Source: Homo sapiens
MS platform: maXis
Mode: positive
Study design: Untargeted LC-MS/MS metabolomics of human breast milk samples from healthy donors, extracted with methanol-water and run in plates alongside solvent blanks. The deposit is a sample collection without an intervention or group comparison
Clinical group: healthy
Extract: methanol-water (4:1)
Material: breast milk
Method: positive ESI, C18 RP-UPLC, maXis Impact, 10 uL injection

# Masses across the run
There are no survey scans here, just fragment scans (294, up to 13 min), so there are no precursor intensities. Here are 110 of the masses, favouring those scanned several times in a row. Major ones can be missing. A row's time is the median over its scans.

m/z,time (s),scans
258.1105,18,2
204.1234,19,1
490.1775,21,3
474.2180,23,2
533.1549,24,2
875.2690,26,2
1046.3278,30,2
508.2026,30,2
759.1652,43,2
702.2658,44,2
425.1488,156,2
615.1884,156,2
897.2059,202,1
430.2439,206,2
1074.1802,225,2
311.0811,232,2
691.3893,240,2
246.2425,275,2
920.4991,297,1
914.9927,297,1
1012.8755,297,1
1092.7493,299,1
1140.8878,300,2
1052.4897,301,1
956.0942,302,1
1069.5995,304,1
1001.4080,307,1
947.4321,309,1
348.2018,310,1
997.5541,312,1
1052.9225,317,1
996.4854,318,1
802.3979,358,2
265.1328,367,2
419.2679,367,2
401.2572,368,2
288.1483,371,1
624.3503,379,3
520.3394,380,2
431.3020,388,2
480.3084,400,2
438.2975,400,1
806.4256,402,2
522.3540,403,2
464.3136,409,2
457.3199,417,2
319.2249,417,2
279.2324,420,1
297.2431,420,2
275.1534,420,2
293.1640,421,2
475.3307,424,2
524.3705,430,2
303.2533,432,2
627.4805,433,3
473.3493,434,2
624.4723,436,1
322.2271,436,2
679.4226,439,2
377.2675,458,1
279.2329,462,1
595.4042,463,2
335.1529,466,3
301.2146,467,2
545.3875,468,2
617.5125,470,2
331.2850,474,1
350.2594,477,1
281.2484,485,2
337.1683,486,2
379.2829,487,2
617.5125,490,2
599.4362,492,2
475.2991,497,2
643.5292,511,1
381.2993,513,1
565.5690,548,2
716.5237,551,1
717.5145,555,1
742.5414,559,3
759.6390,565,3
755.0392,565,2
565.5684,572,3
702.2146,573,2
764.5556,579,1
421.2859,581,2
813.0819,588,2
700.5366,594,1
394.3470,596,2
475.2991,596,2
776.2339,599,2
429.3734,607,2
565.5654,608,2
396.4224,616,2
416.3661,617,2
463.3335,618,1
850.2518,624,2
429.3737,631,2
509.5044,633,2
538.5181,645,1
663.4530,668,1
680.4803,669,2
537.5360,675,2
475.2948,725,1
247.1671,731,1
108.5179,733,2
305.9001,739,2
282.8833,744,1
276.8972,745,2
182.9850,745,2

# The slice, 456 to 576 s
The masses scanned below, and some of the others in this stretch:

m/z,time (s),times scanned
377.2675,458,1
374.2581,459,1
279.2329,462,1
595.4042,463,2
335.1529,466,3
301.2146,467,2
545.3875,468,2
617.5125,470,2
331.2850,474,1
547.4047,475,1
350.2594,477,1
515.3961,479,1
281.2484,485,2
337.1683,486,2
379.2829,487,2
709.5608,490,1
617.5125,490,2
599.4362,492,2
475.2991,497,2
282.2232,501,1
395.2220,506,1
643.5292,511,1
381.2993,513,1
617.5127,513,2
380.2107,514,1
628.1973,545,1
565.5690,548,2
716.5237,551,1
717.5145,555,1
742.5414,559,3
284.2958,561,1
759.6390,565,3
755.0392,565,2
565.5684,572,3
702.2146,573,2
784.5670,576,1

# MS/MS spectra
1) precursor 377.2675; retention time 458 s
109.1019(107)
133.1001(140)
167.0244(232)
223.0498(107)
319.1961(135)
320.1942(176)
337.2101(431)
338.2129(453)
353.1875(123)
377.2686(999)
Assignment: Tentative composition C21H38NaO4+. Another ion of the same compound would help confirm this. Much of the strong signal is not assigned to this ion.

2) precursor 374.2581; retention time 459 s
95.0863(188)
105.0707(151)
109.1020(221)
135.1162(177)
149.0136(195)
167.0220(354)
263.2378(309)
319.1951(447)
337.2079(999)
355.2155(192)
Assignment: Fragments with one fitting formula: 109.1020 C8H13+, 105.0707 C8H9+, 95.0863 C7H11+.

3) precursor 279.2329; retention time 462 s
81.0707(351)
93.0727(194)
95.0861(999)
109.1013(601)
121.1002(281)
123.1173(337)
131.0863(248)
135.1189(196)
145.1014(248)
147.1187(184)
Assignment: Probably FA 18:3, C18H30O2, as [M+H]+.
Fragment ions:
- 81.0707 = C6H9+
- 95.0861 = C7H11+
- 109.1013 = C8H13+
- 123.1173 = C9H15+
- 131.0863 = C10H11+
- 145.1014 = C11H13+

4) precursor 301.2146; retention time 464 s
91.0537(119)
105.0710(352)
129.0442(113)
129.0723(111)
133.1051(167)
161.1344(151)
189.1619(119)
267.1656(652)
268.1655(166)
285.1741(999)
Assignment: Tentative composition C20H29O2+. A better scan would help confirm this. Much of the strong signal is not assigned to this ion.

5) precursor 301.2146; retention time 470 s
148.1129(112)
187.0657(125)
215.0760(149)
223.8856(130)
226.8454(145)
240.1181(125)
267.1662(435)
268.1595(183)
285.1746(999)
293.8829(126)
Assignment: Tentative composition C20H29O2+. A better scan would help confirm this. Much of the strong signal is not assigned to this ion.

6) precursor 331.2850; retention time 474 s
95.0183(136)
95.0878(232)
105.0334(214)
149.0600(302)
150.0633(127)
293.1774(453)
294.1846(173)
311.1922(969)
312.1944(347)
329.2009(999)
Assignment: Ion formula C19H39O4+; adduct and structure open. A better scan would help confirm this. Much of the strong signal is not assigned to this ion.

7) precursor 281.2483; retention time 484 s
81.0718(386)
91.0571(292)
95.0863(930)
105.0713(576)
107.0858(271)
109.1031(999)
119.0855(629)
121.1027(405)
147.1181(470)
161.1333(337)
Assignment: Ion formula C18H33O2+; adduct and structure open. A better scan would help confirm this.

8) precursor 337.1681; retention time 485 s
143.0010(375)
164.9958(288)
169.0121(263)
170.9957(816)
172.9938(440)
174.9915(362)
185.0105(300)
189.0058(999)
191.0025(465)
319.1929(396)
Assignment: Reads as metal adduct ion. A better scan would help confirm this.

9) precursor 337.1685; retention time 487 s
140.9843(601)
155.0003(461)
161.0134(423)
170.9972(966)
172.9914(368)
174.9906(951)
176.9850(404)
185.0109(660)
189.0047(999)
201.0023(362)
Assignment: Reads as metal adduct ion.

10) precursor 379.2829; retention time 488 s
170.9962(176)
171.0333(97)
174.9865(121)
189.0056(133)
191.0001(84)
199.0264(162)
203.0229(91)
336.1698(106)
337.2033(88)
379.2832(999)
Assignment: Tentative composition C21H40NaO4+. Another ion of the same compound would help confirm this.

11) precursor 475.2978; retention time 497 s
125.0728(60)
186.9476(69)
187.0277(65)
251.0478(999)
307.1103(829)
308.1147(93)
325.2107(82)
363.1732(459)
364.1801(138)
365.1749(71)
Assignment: Ion C28H44O4P+, likely [M+H]+ of C28H43O4P; structure open.
Fragment ions:
- 251.0478 = C12H12O4P+
- 307.1103 = C16H20O4P+
- 363.1732 = C20H28O4P+
- 364.1801 = C20H29O4P+•

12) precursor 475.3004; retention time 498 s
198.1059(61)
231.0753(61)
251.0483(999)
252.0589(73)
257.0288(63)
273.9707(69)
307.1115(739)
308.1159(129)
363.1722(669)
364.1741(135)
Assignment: Ion C28H44O4P+, likely [M+H]+ of C28H43O4P; structure open.
Fragment ions:
- 251.0483 = C12H12O4P+
- 307.1115 = C16H20O4P+
- 363.1722 = C20H28O4P+

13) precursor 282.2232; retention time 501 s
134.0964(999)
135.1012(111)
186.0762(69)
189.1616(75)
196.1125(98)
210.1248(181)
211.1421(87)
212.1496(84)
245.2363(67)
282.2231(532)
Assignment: Ion C20H28N+, likely [M+H]+ of C20H27N; structure open. A better scan would help confirm this.
Fragment ions:
- 134.0964 = C9H12N+
- 196.1125 = C14H14N+
- 282.2231 = precursor

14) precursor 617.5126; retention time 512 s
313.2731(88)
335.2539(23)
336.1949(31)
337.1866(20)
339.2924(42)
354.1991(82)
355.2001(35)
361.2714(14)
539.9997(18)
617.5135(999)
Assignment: Tentative composition C39H69O5+.

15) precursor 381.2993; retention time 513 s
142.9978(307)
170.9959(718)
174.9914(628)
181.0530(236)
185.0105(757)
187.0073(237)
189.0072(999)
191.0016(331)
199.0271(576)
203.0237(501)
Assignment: Fragments with one fitting formula: 142.9978 C5H3O5+.

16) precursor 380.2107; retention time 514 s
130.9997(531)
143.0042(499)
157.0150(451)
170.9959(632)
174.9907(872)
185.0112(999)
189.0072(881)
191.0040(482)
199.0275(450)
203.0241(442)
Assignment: Reads as metal adduct ion.

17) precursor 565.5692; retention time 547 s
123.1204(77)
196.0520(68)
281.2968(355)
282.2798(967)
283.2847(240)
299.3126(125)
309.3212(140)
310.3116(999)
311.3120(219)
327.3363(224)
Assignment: Likely N-[2-(hexadecanoylamino)ethyl]octadecanamide, CCCCCCCCCCCCCCCCCC(=O)NCCNC(=O)CCCCCCCCCCCCCCC or a close isomer (C36H72N2O2, [M+H]+).
Fragment ions:
- 281.2968 = C18H37N2+
- 282.2798 = C18H36NO+
- 310.3116 = C20H40NO+
- 327.3363 = C20H43N2O+

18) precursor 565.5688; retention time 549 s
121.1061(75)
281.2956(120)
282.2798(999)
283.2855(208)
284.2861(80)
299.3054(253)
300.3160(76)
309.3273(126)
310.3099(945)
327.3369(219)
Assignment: Likely N-[2-(hexadecanoylamino)ethyl]octadecanamide, CCCCCCCCCCCCCCCCCC(=O)NCCNC(=O)CCCCCCCCCCCCCCC or a close isomer (C36H72N2O2, [M+H]+).
Fragment ions:
- 281.2956 = C18H37N2+
- 282.2798 = C18H36NO+
- 299.3054 = C18H39N2O+
- 309.3273 = C20H41N2+
- 310.3099 = C20H40NO+
- 327.3369 = C20H43N2O+

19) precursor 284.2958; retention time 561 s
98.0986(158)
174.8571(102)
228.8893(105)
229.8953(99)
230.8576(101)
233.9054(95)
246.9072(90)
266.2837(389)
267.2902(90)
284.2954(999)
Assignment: Tentative composition C18H38NO+.

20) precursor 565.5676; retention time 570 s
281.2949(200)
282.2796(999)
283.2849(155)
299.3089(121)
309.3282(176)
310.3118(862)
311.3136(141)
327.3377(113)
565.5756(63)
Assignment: Likely N-[2-(hexadecanoylamino)ethyl]octadecanamide, CCCCCCCCCCCCCCCCCC(=O)NCCNC(=O)CCCCCCCCCCCCCCC or a close isomer (C36H72N2O2, [M+H]+). Likely class: Fatty Acyls.
Fragment ions:
- 281.2949 = C18H37N2+
- 282.2796 = C18H36NO+
- 309.3282 = C20H41N2+
- 310.3118 = C20H40NO+
- 327.3377 = C20H43N2O+

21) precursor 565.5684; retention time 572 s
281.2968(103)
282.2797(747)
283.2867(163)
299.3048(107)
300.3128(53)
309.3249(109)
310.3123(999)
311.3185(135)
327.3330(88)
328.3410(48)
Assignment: Likely N-[2-(hexadecanoylamino)ethyl]octadecanamide, CCCCCCCCCCCCCCCCCC(=O)NCCNC(=O)CCCCCCCCCCCCCCC or a close isomer (C36H72N2O2, [M+H]+). Likely class: Fatty Acyls.
Fragment ions:
- 281.2968 = C18H37N2+
- 282.2797 = C18H36NO+
- 310.3123 = C20H40NO+

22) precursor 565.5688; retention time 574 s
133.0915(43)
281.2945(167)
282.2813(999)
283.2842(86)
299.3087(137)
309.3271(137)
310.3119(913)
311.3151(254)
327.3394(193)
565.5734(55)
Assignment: [M+H]+ of C36H72N2O2; a weak lead is N-[2-(hexadecanoylamino)ethyl]octadecanamide, CCCCCCCCCCCCCCCCCC(=O)NCCNC(=O)CCCCCCCCCCCCCCC or something close to it. A better scan would help confirm this.
Fragment ions:
- 282.2813 = C18H36NO+
- 309.3271 = C20H41N2+
- 310.3119 = C20H40NO+
- 327.3394 = C20H43N2O+
- 565.5734 = precursor

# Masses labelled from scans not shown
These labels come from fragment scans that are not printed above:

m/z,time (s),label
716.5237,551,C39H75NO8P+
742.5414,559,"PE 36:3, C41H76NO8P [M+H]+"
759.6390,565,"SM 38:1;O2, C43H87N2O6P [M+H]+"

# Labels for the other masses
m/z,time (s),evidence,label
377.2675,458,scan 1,tentatively C21H38NaO4+ (the spectrum may be mixed)
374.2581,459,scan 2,unknown
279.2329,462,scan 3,"likely FA 18:3, C18H30O2 [M+H]+"
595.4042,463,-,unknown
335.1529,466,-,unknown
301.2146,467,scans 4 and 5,tentatively C20H29O2+ (the spectrum may be mixed)
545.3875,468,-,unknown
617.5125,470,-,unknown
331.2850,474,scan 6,probably C19H39O4+ (the spectrum may be mixed)
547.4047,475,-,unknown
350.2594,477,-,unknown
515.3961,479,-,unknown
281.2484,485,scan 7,probably C18H33O2+
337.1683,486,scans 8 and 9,probably a metal adduct ion
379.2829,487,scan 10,tentatively C21H40NaO4+
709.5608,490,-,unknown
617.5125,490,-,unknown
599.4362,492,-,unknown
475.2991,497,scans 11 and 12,probably C28H43O4P [M+H]+
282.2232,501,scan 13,probably C20H27N [M+H]+
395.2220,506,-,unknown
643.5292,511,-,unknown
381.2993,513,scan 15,unknown
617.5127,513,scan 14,tentatively C39H69O5+
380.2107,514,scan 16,probably a metal adduct ion
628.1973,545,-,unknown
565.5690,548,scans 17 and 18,"likely N-[2-(hexadecanoylamino)ethyl]octadecanamide or an isomer, C36H72N2O2 [M+H]+, usually a lab contaminant"
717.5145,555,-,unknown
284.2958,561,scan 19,tentatively C18H38NO+
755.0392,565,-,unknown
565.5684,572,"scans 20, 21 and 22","likely N-[2-(hexadecanoylamino)ethyl]octadecanamide or an isomer, C36H72N2O2 [M+H]+, usually a lab contaminant"
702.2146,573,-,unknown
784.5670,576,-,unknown